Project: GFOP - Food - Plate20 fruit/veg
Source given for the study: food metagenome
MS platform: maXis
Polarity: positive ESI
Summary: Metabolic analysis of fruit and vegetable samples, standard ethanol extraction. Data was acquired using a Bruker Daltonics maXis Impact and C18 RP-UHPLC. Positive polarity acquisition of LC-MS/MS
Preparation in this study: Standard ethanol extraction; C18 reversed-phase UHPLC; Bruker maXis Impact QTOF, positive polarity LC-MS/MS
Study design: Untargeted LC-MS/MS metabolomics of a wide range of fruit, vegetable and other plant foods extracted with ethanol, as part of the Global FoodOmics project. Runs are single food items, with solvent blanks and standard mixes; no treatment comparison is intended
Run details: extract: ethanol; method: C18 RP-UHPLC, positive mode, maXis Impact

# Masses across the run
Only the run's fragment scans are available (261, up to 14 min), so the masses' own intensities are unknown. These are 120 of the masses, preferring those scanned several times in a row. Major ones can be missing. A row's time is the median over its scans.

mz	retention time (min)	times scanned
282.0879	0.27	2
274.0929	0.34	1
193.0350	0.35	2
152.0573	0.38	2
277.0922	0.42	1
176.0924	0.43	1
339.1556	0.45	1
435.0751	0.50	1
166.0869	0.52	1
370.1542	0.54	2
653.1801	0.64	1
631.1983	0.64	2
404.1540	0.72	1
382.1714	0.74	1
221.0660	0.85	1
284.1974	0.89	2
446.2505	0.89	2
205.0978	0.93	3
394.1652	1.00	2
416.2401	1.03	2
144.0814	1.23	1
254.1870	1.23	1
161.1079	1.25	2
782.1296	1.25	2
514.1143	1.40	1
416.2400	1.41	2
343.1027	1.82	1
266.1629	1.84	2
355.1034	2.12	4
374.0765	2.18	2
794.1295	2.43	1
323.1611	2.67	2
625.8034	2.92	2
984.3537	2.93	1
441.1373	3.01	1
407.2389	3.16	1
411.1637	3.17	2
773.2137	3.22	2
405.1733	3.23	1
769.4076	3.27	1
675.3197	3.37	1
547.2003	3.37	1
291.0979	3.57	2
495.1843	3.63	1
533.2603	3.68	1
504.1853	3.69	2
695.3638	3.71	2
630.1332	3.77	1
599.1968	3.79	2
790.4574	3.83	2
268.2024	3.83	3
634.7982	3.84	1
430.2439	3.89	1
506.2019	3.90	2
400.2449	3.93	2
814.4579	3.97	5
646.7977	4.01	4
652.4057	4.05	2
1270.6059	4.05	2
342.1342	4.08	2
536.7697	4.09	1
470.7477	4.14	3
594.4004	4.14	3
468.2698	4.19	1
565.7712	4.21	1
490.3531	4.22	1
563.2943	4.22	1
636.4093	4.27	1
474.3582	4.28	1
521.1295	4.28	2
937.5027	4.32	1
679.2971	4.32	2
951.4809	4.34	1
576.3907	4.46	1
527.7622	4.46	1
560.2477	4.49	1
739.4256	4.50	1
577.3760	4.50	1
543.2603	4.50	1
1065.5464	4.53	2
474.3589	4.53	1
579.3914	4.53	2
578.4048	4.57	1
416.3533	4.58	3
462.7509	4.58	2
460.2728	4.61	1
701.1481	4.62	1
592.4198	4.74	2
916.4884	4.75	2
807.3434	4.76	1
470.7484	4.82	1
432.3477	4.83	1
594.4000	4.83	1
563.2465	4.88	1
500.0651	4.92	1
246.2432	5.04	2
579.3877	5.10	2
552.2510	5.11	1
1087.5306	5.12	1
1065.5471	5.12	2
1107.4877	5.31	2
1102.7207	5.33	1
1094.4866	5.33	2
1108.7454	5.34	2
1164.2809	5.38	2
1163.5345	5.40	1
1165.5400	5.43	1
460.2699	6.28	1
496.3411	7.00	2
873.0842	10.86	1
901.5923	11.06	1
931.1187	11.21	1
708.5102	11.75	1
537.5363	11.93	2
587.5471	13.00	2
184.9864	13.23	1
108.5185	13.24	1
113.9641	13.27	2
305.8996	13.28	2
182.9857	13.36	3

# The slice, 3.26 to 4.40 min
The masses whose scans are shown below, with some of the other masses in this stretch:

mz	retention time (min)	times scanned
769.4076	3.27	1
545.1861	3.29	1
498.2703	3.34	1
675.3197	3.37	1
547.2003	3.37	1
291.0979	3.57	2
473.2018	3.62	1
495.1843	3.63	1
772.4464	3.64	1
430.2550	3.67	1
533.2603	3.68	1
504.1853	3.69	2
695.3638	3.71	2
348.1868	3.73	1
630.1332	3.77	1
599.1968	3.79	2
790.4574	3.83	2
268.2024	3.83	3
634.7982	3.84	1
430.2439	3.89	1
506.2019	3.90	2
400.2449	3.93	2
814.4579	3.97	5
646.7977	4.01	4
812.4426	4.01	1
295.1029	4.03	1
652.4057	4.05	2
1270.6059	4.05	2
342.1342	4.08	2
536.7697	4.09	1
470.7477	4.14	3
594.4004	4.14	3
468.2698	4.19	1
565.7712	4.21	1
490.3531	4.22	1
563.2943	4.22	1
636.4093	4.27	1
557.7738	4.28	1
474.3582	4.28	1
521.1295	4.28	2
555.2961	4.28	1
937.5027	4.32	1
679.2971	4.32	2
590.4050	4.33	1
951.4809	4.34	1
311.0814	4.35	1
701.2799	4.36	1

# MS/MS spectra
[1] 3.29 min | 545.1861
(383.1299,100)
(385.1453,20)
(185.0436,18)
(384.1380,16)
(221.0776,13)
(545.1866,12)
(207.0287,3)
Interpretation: C22H34NaO14+; most likely C22H34O14 as [M+Na]+. No structure assigned.

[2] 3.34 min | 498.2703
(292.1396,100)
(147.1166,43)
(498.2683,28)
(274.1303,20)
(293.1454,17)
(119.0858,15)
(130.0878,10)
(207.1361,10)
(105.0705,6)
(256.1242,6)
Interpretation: Fragments with one fitting formula: 147.1166 C11H15+, 119.0858 C9H11+, 105.0705 C8H9+.

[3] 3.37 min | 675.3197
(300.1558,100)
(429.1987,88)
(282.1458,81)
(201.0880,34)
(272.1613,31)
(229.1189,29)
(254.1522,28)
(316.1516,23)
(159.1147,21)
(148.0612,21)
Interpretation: C28H47N6O13+; most likely C28H46N6O13 as [M+H]+. No structure assigned. Class: Carboxylic acids and derivatives.
Ranked candidates for C28H46N6O13 [M+H]+: 0.15 CC(=O)NC(C)C(=O)NC(CO)C(=O)NC(C(=O)NC(CCC(=O)O)C(=O)NC(C(=O)NC(CCC(=O)O)C(=O)O)C(C)C)C(C)C (in silico); 0.85 something else

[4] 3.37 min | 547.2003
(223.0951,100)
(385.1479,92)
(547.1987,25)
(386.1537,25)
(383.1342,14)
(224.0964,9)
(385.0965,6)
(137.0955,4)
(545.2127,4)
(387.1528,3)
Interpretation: C22H36NaO14+; most likely C22H36O14 as [M+Na]+. No structure assigned.

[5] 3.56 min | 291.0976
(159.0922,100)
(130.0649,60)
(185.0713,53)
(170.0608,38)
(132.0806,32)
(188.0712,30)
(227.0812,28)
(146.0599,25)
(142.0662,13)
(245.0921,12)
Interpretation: Neutral losses: CH2O2 to 245.0921, CH2O2 + H2O to 227.0812. [M+H]+ of C14H14N2O5; best candidate, uncertain: Malonyltryptophan, O=C(O)CC(=O)NC(Cc1c[nH]c2ccccc12)C(=O)O. Class: Carboxylic acids and derivatives.
Ranked candidates for C14H14N2O5 [M+H]+: 0.67 Malonyltryptophan, O=C(O)CC(=O)NC(Cc1c[nH]c2ccccc12)C(=O)O; 0.33 something else

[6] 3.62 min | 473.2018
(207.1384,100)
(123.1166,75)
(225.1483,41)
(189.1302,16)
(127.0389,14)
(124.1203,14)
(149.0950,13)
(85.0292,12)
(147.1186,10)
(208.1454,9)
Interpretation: C22H33O11+; most likely C22H32O11 as [M+H]+. No structure assigned.

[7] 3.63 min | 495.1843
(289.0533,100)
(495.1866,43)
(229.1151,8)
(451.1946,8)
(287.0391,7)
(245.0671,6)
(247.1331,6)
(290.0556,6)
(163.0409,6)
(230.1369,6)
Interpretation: Comes out with scan 6, and the two masses fit one molecule, C22H32O11, as [M+H]+ there and [M+Na]+ here. The ion is then C22H32NaO11+.

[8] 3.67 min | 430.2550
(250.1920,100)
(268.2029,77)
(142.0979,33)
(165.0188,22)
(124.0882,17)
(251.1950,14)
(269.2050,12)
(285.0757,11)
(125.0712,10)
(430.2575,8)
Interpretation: C20H36N3O7+; most likely C20H35N3O7 as [M+H]+. No structure assigned. Class: Fatty Acyls.
Ranked candidates for C20H35N3O7 [M+H]+: 0.22 CCCCCCCC(=O)NC(COC1OC(CO)C(O)C(O)C1O)Cc1cnc[nH]1 (in silico); 0.78 something else

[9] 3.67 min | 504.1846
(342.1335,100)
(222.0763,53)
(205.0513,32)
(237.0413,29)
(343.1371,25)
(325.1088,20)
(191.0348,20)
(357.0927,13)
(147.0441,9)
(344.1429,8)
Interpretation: Neutral losses: C6H10O5 to 342.1335. C25H30NO10+; most likely C25H29NO10 as [M+H]+. No structure assigned.

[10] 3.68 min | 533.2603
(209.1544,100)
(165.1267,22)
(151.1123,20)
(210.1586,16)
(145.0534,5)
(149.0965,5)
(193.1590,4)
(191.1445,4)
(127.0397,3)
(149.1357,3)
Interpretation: The ion is C25H41O12+. Class: Fatty Acyls.

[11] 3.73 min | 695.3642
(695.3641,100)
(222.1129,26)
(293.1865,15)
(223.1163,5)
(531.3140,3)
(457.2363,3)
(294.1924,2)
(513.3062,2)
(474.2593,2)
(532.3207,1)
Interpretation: C37H51N4O9+; most likely C37H50N4O9 as [M+H]+. No structure assigned. Class: Phenols.
Ranked candidates for C37H50N4O9 [M+H]+: 0.19 NCCCN(CCCCN(CCCNC(=O)CCc1ccc(O)c(O)c1)C(=O)CCc1ccc(O)c(O)c1)C(=O)CCc1ccc(O)c(O)c1; 0.19 O=C(CCc1ccc(O)c(O)c1)NCCCNCCCCN(CCCNC(=O)CCc1ccc(O)c(O)c1)C(=O)CCc1ccc(O)c(O)c1 (in silico); 0.62 something else

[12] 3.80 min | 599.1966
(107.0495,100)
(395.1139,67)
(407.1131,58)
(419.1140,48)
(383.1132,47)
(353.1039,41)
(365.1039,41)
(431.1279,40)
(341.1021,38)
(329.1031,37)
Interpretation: [M+H]+ of C27H34O15, probably Phloretin + C-Hex, C-Hex, O=C(CCc1ccc(O)cc1)c1c(O)c(C2OC(CO)C(O)C(O)C2O)c(O)c(C2OC(CO)C(O)C(O)C2O)c1O. Class: Linear 1,3-diarylpropanoids.
Ranked candidates for C27H34O15 [M+H]+: 0.76 Phloretin + C-Hex, C-Hex, O=C(CCc1ccc(O)cc1)c1c(O)c(C2OC(CO)C(O)C(O)C2O)c(O)c(C2OC(CO)C(O)C(O)C2O)c1O; 0.04 O=C(CCc1cc(C2OC(CO)C(O)C(O)C2O)c(O)c(C2OC(CO)C(O)C(O)C2O)c1)c1c(O)cc(O)cc1O; 0.20 something else

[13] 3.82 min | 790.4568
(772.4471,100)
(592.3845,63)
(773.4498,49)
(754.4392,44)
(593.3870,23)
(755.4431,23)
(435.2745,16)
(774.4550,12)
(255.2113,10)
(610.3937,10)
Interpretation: Neutral losses: H2O to 772.4471, 2 H2O to 754.4392, C6H12O6 to 610.3937.

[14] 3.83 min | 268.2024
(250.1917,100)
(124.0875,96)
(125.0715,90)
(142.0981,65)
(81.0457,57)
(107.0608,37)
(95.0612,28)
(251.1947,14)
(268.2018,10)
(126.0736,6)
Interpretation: Neutral losses: H2O to 250.1917. [M+H]+ of C14H25N3O2; best candidate, uncertain: CCCCCCCC(=O)NC(CO)Cc1cnc[nH]1. Class: Fatty Acyls.
Ranked candidates for C14H25N3O2 [M+H]+: 0.64 CCCCCCCC(=O)NC(CO)Cc1cnc[nH]1; 0.36 something else

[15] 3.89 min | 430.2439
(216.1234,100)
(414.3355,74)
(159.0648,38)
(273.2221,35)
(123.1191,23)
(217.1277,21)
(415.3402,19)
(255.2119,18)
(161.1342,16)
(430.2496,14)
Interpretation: [M+H]+ of C21H35NO8, probably COC(=O)CCC(=O)OCCN1C(C)(C)CC(OC(=O)CCC(=O)OC)CC1(C)C. This scan alone may not settle the call.
Ranked candidates for C21H35NO8 [M+H]+: 0.73 COC(=O)CCC(=O)OCCN1C(C)(C)CC(OC(=O)CCC(=O)OC)CC1(C)C; 0.27 something else

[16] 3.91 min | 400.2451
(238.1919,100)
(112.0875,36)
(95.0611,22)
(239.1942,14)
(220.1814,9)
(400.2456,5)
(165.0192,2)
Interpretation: C19H34N3O6+; most likely C19H33N3O6 as [M+H]+. No structure assigned.
Ranked candidates for C19H33N3O6 [M+H]+: 0.18 CCCCCCCC(=O)NCCc1cncn1C1OC(CO)C(O)C(O)C1O (in silico); 0.82 something else

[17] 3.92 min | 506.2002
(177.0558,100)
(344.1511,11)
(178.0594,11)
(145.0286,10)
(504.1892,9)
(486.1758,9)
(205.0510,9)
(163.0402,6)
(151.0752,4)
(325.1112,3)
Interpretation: C25H32NO10+; most likely C25H31NO10 as [M+H]+. No structure assigned. Class: Organooxygen compounds.
Ranked candidates for C25H31NO10 [M+H]+: 0.28 Cimicifugamide, COc1cc(CCNC(=O)C=Cc2ccc(OC3OC(CO)C(O)C(O)C3O)c(OC)c2)ccc1O; 0.13 COc1cc(C=CC(=O)NCCc2ccc(OC3OC(CO)C(O)C(O)C3O)c(OC)c2)ccc1O (in silico); 0.59 something else

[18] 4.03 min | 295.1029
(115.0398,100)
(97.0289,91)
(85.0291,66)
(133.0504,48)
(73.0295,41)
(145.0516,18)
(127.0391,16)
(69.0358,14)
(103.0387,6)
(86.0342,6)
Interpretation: The ion is C11H19O9+.

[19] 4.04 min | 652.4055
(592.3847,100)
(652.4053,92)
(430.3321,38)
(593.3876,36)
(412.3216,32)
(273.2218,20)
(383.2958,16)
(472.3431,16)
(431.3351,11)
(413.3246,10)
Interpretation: C35H58NO10+; most likely C35H57NO10 as [M+H]+. No structure assigned. Class: Steroids and steroid derivatives.
Ranked candidates for C35H57NO10 [M+H]+: 0.15 CC(=O)OC1CC(CO)CNC12OC1CC3C4CCC5CC(OC6OC(CO)C(O)C(O)C6O)CCC5(C)C4CCC3(C)C1C2C (in silico); 0.85 something else

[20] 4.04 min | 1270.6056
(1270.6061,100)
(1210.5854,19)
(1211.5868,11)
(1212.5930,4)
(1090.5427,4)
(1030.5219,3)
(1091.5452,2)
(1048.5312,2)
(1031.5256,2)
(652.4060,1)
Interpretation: Neutral losses: C2H4O2 to 1210.5854, C6H12O6 to 1090.5427. C58H96NO29+; most likely C58H95NO29 as [M+H]+. No structure assigned. Class: Steroids and steroid derivatives.
Ranked candidates for C58H95NO29 [M+H]+: 0.47 Esculeoside A, CC(=O)OC1CC(COC2OC(CO)C(O)C(O)C2O)CNC12OC1CC3C4CCC5CC(OC6OC(CO)C(OC7OC(CO)C(O)C(OC8OCC(O)C(O)C8O)C7OC7OC(CO)C(O)C(O)C7O)C(O)C6O)CCC5(C)C4CCC3(C)C1C2C; 0.09 CC(=O)OC1C(OC2OC(CO)C(O)C(O)C2O)C(C)CNC12OC1CC3C4CCC5CC(OC6OC(CO)C(OC7OC(CO)C(O)C(OC8OCC(O)C(O)C8O)C7OC7OC(CO)C(O)C(O)C7O)C(O)C6O)CCC5(C)C4CCC3(C)C1C2C; 0.09 CC(=O)OC1CC(COC2OC(CO)C(O)C(O)C2O)CNC12OC1CC3C4CCC5CC(OC6OC(CO)C(OC7OC(CO)C(OC8OCC(O)C(O)C8O)C(O)C7OC7OC(CO)C(O)C(O)C7O)C(O)C6O)CCC5(C)C4CCC3(C)C1C2C; 0.06 CC(=O)OC1CC(COC2OC(CO)C(O)C(O)C2O)CNC12OC1CC3C4CCC5CC(OC6OC(CO)C(OC7OC(CO)C(O)C(O)C7OC7OC(CO)C(O)C(OC8OCC(O)C(O)C8O)C7O)C(O)C6O)CCC5(C)C4CCC3(C)C1C2C; 0.29 something else

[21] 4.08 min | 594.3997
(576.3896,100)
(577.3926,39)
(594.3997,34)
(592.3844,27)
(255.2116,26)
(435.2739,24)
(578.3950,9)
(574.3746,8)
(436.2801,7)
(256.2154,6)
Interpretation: C33H56NO8+; most likely C33H55NO8 as [M+H]+. No structure assigned. Class: Steroids and steroid derivatives.
Ranked candidates for C33H55NO8 [M+H]+: 0.18 CC1CNC2(OC3CC4C5CCC6CC(OC7OC(CO)C(O)C(O)C7O)CCC6(C)C5CCC4(C)C3C2C)C(O)C1 (in silico); 0.82 something else

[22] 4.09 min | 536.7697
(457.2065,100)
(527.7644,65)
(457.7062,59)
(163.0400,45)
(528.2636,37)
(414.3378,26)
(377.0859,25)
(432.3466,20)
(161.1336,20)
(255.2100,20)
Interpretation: Fragments with one fitting formula: 161.1336 C12H17+.

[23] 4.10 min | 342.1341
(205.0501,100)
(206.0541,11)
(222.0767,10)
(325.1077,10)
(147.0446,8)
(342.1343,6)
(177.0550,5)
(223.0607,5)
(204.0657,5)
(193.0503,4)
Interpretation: The ion is C19H20NO5+. Class: Flavonoids.

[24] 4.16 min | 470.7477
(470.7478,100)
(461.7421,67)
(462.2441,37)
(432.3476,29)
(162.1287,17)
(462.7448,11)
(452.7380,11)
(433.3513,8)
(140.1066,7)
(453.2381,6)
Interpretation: Neutral losses: H2O to 452.7380. Fragments with one fitting formula: 162.1287 C11H16N+.

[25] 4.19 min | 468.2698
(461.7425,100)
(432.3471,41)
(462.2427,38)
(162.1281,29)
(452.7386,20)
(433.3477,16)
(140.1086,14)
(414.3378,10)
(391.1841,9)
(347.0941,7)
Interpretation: Fragments with one fitting formula: 162.1281 C11H16N+.

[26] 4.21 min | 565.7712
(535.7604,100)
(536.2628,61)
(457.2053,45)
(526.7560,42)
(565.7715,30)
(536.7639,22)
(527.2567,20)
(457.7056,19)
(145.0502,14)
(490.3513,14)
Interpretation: Neutral losses: CH2O to 535.7604.

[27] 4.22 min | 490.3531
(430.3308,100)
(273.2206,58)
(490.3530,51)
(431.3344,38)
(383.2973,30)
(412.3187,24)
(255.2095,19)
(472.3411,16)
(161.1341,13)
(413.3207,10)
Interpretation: C29H48NO5+; most likely C29H47NO5 as [M+H]+. No structure assigned. Class: Steroids and steroid derivatives.
Ranked candidates for C29H47NO5 [M+H]+: 0.15 CC(=O)OC1CC(CO)CNC12OC1CC3C4CCC5CC(O)CCC5(C)C4CCC3(C)C1C2C (in silico); 0.03 CC(=O)OC1CCC2(C)C(CCC3C2CCC2(C)C3CC3OC4(NCC(CO)CC4O)C(C)C32)C1 (in silico); 0.82 something else

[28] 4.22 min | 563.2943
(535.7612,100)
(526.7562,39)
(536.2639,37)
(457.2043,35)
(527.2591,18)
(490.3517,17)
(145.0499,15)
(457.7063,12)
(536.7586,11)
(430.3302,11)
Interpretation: Not annotated.

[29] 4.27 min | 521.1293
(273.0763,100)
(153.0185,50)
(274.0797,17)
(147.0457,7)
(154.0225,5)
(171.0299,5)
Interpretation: The ion is C24H25O13+. Class: Flavonoids.

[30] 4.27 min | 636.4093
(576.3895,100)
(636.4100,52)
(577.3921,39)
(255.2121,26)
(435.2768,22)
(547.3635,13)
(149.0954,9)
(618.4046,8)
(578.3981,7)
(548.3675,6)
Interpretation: C35H58NO9+; most likely C35H57NO9 as [M+H]+. No structure assigned. Class: Steroids and steroid derivatives.
Ranked candidates for C35H57NO9 [M+H]+: 0.19 CC(=O)OC1CC(C)CNC12OC1CC3C4CCC5CC(OC6OC(CO)C(O)C(O)C6O)CCC5(C)C4CCC3(C)C1C2C (in silico); 0.81 something else

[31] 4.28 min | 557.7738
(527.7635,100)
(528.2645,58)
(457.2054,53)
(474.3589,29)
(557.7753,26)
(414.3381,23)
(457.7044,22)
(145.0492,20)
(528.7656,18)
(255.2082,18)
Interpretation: Neutral losses: CH2O to 527.7635.

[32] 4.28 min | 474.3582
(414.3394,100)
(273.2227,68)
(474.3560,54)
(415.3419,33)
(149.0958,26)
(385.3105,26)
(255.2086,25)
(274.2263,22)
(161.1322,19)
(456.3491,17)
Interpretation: The ion is C29H48NO4+. Class: Steroids and steroid derivatives.

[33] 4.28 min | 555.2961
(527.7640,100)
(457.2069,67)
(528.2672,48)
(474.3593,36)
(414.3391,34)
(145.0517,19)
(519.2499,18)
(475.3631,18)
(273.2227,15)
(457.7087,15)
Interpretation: Unassigned.

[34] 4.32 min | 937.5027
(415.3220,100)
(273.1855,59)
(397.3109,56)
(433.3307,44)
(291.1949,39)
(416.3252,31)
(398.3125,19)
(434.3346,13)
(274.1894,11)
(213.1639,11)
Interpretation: Tentatively Macrostemonoside J, CC(CCC1(O)OC2CC3C4CCC5CC(OC6OC(CO)C(O)C(O)C6OC6OC(CO)C(O)C(O)C6O)C(O)CC5(C)C4CCC3(C)C2C1C)COC1OC(CO)C(O)C(O)C1O or a related isomer (C45H76O20, [M+H]+). Class: Steroids and steroid derivatives.

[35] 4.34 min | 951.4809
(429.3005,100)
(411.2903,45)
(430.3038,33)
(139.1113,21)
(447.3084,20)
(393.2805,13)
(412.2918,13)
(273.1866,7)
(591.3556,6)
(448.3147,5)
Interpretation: C45H75O21+; most likely C45H74O21 as [M+H]+. No structure assigned. Class: Steroids and steroid derivatives.

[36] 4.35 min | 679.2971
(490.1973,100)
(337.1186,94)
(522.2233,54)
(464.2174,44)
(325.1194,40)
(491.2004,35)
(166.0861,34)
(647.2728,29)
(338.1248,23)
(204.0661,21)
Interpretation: Neutral losses: CH4O to 647.2728. [M+H]+ of C35H42N4O10; best candidate, uncertain: Hv-NCC-1, COC(=O)C1C(=O)c2c([nH]c(Cc3[nH]c(C=O)c(C)c3CCO)c2C)C1c1[nH]c(CC2NC(=O)C(C(O)CO)=C2C)c(C)c1CCC(=O)O. Class: Tetrapyrroles and derivatives.
Ranked candidates for C35H42N4O10 [M+H]+: 0.69 Hv-NCC-1, COC(=O)C1C(=O)c2c([nH]c(Cc3[nH]c(C=O)c(C)c3CCO)c2C)C1c1[nH]c(CC2NC(=O)C(C(O)CO)=C2C)c(C)c1CCC(=O)O; 0.31 something else

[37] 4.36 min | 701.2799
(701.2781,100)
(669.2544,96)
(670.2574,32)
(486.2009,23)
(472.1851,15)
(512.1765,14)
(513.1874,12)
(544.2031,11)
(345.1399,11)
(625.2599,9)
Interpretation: Elutes with scan 36, and together they fit one molecule, C35H42N4O10, as [M+H]+ there and [M+Na]+ here. Neutral losses: CH4O to 669.2544. [M+Na]+ of C35H42N4O10; best candidate, uncertain: Hv-NCC-1, COC(=O)C1C(=O)c2c([nH]c(Cc3[nH]c(C=O)c(C)c3CCO)c2C)C1c1[nH]c(CC2NC(=O)C(C(O)CO)=C2C)c(C)c1CCC(=O)O. Class: Tetrapyrroles and derivatives.
Ranked candidates for C35H42N4O10 [M+Na]+: 0.70 Hv-NCC-1, COC(=O)C1C(=O)c2c([nH]c(Cc3[nH]c(C=O)c(C)c3CCO)c2C)C1c1[nH]c(CC2NC(=O)C(C(O)CO)=C2C)c(C)c1CCC(=O)O; 0.30 something else

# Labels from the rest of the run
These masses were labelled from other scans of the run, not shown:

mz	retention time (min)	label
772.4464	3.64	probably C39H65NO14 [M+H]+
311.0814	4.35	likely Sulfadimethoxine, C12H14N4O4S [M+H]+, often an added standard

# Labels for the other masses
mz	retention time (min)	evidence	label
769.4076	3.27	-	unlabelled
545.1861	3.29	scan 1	probably C22H34O14 [M+Na]+
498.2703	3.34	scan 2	unlabelled
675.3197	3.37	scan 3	probably C28H46N6O13 [M+H]+
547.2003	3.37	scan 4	probably C22H36O14 [M+Na]+
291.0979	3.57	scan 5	tentatively Malonyltryptophan, C14H14N2O5 [M+H]+
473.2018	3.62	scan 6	probably C22H32O11 [M+H]+
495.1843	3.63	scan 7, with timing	probably [M+Na]+ of the molecule that gives 473.2018 (C22H32O11)
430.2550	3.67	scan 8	probably C20H35N3O7 [M+H]+
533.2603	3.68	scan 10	C25H41O12+
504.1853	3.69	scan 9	probably C25H29NO10 [M+H]+
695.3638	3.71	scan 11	probably C37H50N4O9 [M+H]+
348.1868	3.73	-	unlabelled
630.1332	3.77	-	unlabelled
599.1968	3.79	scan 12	likely Phloretin + C-Hex, C-Hex, C27H34O15 [M+H]+
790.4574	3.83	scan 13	unlabelled
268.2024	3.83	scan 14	tentatively CCCCCCCC(=O)NC(CO)Cc1cnc[nH]1, C14H25N3O2 [M+H]+
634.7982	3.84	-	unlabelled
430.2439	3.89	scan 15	likely COC(=O)CCC(=O)OCCN1C(C)(C)CC(OC(=O)CCC(=O)OC)CC1(C)C, C21H35NO8 [M+H]+, usually a lab contaminant
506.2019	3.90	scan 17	probably C25H31NO10 [M+H]+
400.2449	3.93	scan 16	probably C19H33N3O6 [M+H]+
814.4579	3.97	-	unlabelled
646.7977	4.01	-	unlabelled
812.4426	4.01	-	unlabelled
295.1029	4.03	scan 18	C11H19O9+
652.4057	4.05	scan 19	probably C35H57NO10 [M+H]+
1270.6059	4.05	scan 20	probably C58H95NO29 [M+H]+
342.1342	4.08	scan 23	C19H20NO5+
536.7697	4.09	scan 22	unlabelled
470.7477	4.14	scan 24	unlabelled
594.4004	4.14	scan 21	probably C33H55NO8 [M+H]+
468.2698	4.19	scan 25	unlabelled
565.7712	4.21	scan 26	unlabelled
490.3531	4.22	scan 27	probably C29H47NO5 [M+H]+
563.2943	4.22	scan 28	unlabelled
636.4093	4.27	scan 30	probably C35H57NO9 [M+H]+
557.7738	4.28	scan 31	unlabelled
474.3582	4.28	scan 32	C29H48NO4+
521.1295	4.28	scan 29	C24H25O13+
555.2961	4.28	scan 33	unlabelled
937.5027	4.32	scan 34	tentatively Macrostemonoside J or an isomer, C45H76O20 [M+H]+
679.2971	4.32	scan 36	tentatively Hv-NCC-1, C35H42N4O10 [M+H]+
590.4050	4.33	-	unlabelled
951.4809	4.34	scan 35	probably C45H74O21 [M+H]+
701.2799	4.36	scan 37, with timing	probably [M+Na]+ of the molecule that gives 679.2971 (tentatively Hv-NCC-1)

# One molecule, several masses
- At 3.62 min, 2 masses probably come from one molecule, C22H32O11: 473.2018 [M+H]+ and 495.1843 [M+Na]+.
- At 4.32 min, 2 masses probably come from one molecule, tentatively Hv-NCC-1 (C35H42N4O10): 679.2971 [M+H]+ and 701.2799 [M+Na]+.